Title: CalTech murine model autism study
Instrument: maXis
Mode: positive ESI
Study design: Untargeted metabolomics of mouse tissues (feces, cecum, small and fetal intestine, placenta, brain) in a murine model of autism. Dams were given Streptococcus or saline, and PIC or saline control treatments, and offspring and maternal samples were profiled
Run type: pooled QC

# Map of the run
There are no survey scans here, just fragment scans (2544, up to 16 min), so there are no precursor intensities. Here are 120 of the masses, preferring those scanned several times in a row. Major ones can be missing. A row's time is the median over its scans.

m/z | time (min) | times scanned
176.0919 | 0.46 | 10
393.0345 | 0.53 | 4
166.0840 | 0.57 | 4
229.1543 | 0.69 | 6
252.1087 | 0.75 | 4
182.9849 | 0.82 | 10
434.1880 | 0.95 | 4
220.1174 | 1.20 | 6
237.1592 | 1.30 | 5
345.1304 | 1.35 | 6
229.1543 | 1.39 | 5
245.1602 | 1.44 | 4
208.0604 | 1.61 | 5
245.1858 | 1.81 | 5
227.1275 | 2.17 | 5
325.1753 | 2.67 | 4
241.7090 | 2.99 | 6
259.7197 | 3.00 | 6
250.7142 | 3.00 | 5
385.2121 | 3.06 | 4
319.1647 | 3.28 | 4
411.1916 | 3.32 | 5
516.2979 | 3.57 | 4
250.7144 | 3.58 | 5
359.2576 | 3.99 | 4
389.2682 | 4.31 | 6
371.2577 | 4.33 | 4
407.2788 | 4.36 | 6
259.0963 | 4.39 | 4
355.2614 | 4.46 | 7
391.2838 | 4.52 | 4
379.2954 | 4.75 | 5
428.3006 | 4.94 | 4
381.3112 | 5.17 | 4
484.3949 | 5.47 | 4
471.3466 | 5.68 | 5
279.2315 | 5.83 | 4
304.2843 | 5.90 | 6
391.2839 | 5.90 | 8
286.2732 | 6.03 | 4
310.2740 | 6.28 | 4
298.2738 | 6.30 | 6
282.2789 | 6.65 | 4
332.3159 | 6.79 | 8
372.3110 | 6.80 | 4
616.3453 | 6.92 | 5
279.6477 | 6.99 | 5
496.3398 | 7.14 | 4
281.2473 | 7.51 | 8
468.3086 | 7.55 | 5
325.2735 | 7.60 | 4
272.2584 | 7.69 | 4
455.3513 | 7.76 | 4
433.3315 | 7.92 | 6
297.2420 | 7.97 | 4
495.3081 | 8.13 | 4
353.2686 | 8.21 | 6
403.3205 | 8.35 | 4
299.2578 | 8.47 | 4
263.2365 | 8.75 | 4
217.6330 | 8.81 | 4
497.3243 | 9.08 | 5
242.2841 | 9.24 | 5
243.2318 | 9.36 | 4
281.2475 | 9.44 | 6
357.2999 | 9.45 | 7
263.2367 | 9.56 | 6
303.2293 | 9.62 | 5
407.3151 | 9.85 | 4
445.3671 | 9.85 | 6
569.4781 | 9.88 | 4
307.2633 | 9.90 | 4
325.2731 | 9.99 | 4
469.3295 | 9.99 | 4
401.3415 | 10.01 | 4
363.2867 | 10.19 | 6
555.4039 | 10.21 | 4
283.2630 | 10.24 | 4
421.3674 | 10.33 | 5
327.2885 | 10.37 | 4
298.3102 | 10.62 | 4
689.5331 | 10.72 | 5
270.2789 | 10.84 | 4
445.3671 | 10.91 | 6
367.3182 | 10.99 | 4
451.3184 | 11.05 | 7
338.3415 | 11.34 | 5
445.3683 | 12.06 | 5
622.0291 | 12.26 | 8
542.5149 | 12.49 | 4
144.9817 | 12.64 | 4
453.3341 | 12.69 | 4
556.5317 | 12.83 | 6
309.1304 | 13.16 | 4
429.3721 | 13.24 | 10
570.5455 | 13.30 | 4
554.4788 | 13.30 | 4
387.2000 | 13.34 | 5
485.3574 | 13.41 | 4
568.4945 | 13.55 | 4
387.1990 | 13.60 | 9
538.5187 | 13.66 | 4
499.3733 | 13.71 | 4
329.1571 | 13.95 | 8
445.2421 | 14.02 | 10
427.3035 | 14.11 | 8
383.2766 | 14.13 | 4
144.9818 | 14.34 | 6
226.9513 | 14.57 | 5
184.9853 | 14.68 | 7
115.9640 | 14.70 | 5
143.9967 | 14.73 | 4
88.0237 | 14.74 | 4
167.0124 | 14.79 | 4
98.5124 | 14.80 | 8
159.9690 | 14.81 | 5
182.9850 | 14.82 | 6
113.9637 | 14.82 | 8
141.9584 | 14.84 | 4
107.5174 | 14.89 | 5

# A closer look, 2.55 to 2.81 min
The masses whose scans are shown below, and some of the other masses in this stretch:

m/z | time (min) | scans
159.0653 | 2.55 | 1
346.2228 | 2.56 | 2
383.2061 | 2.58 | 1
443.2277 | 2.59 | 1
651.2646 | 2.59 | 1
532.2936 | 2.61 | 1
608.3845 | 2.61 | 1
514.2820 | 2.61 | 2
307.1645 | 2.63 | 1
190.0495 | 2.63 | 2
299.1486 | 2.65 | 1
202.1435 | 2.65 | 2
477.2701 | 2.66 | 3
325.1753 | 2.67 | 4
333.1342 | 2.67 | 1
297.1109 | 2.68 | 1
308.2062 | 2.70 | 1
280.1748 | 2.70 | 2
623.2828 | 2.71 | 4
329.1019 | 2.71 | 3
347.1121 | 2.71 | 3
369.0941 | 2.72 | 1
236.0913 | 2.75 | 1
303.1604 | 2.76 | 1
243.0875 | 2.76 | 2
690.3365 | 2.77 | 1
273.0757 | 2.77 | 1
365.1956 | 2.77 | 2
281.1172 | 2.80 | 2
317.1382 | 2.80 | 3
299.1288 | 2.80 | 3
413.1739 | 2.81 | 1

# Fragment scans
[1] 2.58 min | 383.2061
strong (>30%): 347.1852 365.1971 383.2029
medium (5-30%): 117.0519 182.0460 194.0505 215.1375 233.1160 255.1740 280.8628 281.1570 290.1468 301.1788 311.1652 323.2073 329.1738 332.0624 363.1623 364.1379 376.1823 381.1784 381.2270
Losses from the precursor: 2 H2O to 347.1852, 3 H2O to 329.1738. Tentative formulas, best first: C20H31O7+, score 0.90; C21H27N4O3+, score 0.09. Top candidate: [M+H]+ of C20H30O7. If C20H31O7+: assigned ions: 365.1971 C20H29O6+, 347.1852 C20H27O5+, 329.1738 C20H25O4+. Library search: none.

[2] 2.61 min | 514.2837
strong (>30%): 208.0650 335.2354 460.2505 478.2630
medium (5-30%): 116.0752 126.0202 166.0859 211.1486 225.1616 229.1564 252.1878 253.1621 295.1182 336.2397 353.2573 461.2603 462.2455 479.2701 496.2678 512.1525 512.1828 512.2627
Composition C26H44NO7S+; not identified further. Estimated probability 0.99. Class: Steroids and steroid derivatives.
Chance of each structure for C26H43NO7S [M+H]+:
- 7-oxo-taurodeoxycholate, CC(CCC(=O)NCCS(=O)(=O)O)C1CCC2C3C(=O)CC4CC(O)CCC4(C)C3CC(O)C12C, p=0.21
- CC(CCC(=O)NCCS(=O)(=O)O)C1CCC23C4C(CC(O)C12C)C1(C)CCC(O)CC1CC43O, p=0.06
- CC(CCC(=O)NCCS(=O)(=O)O)C1CCC2C3C(O)CC4CC(=O)CCC4(C)C3CC(O)C12C, p=0.03
- other, p=0.70

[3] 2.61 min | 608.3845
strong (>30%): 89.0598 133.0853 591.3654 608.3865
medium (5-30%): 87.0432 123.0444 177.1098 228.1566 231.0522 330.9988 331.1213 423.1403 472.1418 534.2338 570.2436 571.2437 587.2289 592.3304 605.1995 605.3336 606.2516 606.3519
Fragments: 133.0853 C6H13O3+, 89.0598 C4H9O2+. [M+NH4]+ of C26H54O14, probably HO-PEG13-OH, OCCOCCOCCOCCOCCOCCOCCOCCOCCOCCOCCOCCOCCO.

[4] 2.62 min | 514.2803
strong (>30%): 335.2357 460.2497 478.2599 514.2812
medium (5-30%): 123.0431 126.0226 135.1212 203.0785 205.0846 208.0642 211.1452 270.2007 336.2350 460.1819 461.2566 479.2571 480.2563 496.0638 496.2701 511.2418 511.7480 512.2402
Losses from the precursor: H2O to 496.2701, 2 H2O to 478.2599, 3 H2O to 460.2497. Tentative composition C26H44NO7S+. A better scan would help confirm this. Estimated probability 0.76.
Chance of each structure for C26H43NO7S [M+H]+:
- 7-oxo-taurodeoxycholate, CC(CCC(=O)NCCS(=O)(=O)O)C1CCC2C3C(=O)CC4CC(O)CCC4(C)C3CC(O)C12C, p=0.28
- CC(CCC(=O)NCCS(=O)(=O)O)C1CCC23C4C(CC(O)C12C)C1(C)CCC(O)CC1CC43O, p=0.05
- CC(CCC(=O)NCCS(=O)(=O)O)C1CCC2C3C(O)CC4CC(=O)CCC4(C)C3CC(O)C12C, p=0.04
- other, p=0.63

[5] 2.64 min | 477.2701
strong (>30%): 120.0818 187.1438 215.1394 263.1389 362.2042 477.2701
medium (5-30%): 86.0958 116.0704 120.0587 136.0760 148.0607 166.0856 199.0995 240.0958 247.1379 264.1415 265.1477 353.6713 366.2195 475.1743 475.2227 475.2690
Likely formula C24H36N4O6 ([M+H]+, ion C24H37N4O6+). Estimated probability 0.95. Class: Polypeptides.
Chance of each structure for C24H36N4O6 [M+H]+:
- CCC(C)C(NC(=O)C(N)C(C)O)C(=O)NC(Cc1ccccc1)C(=O)N1CCCC1C(=O)O (in silico), p=0.11
- CC(C)CC(NC(=O)C(N)C(C)O)C(=O)NC(Cc1ccccc1)C(=O)N1CCCC1C(=O)O (in silico), p=0.06
- other, p=0.83

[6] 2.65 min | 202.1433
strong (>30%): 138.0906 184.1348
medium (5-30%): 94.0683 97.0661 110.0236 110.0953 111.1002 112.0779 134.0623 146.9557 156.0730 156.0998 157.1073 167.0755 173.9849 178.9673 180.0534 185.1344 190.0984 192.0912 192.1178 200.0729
Composition C10H20NO3+; not identified further.

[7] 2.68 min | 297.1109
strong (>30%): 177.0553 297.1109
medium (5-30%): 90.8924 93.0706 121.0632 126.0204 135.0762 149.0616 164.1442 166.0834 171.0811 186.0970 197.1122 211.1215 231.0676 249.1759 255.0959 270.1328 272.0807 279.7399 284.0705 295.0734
By mass alone: 93.0706 C7H9+. No formula scored well. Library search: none.

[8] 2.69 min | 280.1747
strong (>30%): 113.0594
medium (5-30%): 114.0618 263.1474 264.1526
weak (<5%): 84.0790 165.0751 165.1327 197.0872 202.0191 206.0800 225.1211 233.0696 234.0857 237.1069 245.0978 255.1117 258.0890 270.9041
Losses from the precursor: NH3 to 263.1474. Tentative formulas, best first: C12H26NO6+, score 0.83. Top candidate: [M+NH4]+ of C12H22O6. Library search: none.

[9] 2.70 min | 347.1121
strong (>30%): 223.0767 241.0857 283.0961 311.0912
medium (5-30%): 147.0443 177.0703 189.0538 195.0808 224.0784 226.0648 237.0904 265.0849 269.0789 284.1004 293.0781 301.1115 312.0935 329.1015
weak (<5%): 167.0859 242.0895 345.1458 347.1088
Assigned ions: 311.0912 C18H15O5+, 283.0961 C17H15O4+. Likely formula C18H18O7 ([M+H]+, ion C18H19O7+). Estimated probability 0.98.

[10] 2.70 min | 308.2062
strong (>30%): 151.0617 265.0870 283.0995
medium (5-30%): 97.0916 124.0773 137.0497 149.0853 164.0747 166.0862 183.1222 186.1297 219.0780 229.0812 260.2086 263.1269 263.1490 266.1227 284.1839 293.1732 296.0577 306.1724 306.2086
Losses from the precursor: C2H7N to 263.1490. No formula scored well. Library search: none.

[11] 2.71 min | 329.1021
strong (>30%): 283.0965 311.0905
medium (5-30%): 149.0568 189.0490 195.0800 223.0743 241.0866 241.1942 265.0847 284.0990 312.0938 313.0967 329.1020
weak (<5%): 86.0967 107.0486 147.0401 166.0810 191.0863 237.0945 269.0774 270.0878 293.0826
Elutes with scan 9, and together they fit one molecule, C18H18O7, as [M+H]+ there and [M+H-H2O]+ here. So this ion is probably C18H17O6+.

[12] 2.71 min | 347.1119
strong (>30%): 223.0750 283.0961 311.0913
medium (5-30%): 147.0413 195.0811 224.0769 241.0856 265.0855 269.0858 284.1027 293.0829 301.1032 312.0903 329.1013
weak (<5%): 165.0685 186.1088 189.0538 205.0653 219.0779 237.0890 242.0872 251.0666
Likely formula C18H18O7 ([M+H]+, ion C18H19O7+). Estimated probability 0.98.

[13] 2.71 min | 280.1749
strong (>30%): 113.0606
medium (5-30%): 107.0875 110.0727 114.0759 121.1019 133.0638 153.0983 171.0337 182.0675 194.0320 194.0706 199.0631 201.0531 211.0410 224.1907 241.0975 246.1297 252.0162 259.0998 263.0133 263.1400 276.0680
Composition C12H26NO6+; not identified further. A better scan would help confirm this.

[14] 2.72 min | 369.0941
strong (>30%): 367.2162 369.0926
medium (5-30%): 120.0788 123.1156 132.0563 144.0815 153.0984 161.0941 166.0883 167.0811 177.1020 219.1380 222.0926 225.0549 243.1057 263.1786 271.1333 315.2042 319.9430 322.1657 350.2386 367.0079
Appears at about the same time as scan 9, and together they fit one molecule, C18H18O7, as [M+H]+ there and [M+Na]+ here. So this ion is probably C18H18NaO7+.

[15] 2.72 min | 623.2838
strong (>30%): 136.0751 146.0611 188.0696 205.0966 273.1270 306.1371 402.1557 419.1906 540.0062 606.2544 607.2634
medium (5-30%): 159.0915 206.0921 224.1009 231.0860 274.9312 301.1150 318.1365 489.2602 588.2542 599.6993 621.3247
Tentative composition C31H39N6O8+. A better scan would help confirm this. Estimated probability 0.71.

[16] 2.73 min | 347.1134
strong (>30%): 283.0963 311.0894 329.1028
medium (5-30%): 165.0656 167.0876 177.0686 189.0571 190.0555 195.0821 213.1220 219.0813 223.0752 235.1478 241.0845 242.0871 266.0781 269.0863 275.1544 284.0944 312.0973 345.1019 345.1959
Losses from the precursor: H2O to 329.1028, CH2O2 + H2O to 283.0963. Tentative composition C18H19O7+. Another ion of the same compound would help confirm this. Estimated probability 0.77.

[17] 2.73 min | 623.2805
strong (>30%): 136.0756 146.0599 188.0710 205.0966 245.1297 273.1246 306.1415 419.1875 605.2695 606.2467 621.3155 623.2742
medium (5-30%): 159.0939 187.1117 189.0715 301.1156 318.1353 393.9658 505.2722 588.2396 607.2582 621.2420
Losses from the precursor: H2O to 605.2695. Tentative composition C31H39N6O8+. A better scan would help confirm this. Estimated probability 0.74.

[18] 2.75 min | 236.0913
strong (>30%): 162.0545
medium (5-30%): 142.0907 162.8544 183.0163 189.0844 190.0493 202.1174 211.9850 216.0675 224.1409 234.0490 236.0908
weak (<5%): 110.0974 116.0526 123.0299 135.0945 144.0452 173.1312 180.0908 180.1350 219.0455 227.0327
Losses from the precursor: C2H6O to 190.0493. Likely formula C12H13NO4 ([M+H]+, ion C12H14NO4+). Estimated probability 0.82.

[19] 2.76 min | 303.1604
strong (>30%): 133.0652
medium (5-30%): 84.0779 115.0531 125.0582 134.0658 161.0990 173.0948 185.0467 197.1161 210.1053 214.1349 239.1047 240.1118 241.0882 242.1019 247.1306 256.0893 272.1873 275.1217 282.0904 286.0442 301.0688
No formula scored well. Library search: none.

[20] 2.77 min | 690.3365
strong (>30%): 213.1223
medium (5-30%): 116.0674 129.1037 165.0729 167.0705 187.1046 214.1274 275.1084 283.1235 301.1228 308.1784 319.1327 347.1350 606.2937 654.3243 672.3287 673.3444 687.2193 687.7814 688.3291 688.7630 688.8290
Formula only (level 4): C37H42F3N7O3, [M+H]+.

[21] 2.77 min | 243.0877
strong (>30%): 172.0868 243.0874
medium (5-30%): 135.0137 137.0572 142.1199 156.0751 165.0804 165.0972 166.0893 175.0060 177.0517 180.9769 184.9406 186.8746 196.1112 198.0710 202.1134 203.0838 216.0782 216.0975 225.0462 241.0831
[M+H]+ of C12H10N4O2; best candidate, uncertain: lumichrome, Cc1cc2nc3[nH]c(=O)[nH]c(=O)c3nc2cc1C.

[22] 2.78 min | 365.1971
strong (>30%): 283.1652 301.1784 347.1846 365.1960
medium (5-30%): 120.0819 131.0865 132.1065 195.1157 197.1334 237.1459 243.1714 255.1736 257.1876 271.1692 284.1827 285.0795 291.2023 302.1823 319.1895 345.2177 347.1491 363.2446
No formula scored well. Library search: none.

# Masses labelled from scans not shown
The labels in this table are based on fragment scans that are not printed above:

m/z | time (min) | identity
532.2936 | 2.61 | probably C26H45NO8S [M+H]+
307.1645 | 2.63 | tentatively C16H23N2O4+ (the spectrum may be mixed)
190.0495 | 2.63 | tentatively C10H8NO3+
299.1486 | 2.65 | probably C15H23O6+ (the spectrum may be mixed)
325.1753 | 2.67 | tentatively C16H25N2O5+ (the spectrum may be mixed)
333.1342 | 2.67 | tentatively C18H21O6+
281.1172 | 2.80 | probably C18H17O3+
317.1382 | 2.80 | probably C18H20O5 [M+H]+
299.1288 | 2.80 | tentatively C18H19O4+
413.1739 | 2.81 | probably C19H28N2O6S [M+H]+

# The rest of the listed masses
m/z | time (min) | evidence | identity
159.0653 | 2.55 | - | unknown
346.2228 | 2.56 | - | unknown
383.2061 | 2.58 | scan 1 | unknown
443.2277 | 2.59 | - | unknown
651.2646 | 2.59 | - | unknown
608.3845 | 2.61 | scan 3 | likely HO-PEG13-OH, C26H54O14 [M+NH4]+, usually a lab contaminant
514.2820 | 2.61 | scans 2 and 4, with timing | probably [M+H-H2O]+ of the molecule that gives 532.2936 (C26H45NO8S)
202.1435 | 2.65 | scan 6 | probably C10H20NO3+
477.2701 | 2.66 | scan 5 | probably C24H36N4O6 [M+H]+
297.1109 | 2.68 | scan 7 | unknown
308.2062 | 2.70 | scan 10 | unknown
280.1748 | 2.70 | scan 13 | probably C12H26NO6+
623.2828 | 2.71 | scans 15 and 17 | tentatively C31H39N6O8+
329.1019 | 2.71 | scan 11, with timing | probably [M+H-H2O]+ of the molecule that gives 347.1121 (C18H18O7)
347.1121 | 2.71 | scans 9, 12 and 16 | probably C18H18O7 [M+H]+
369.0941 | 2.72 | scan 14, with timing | probably [M+Na]+ of the molecule that gives 347.1121 (C18H18O7)
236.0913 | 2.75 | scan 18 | probably C12H13NO4 [M+H]+
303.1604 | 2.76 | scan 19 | unknown
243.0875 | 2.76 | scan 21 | tentatively lumichrome, C12H10N4O2 [M+H]+
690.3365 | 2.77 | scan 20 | probably C37H42F3N7O3 [M+H]+
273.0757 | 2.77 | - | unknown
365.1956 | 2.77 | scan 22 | unknown

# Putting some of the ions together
- At 2.61 min, 2 masses probably come from one molecule, C26H45NO8S: 532.2936 [M+H]+ and 514.2820 [M+H-H2O]+.
- At 2.71 min, 3 masses probably come from one molecule, C18H18O7: 347.1121 [M+H]+, 369.0941 [M+Na]+ and 329.1019 [M+H-H2O]+.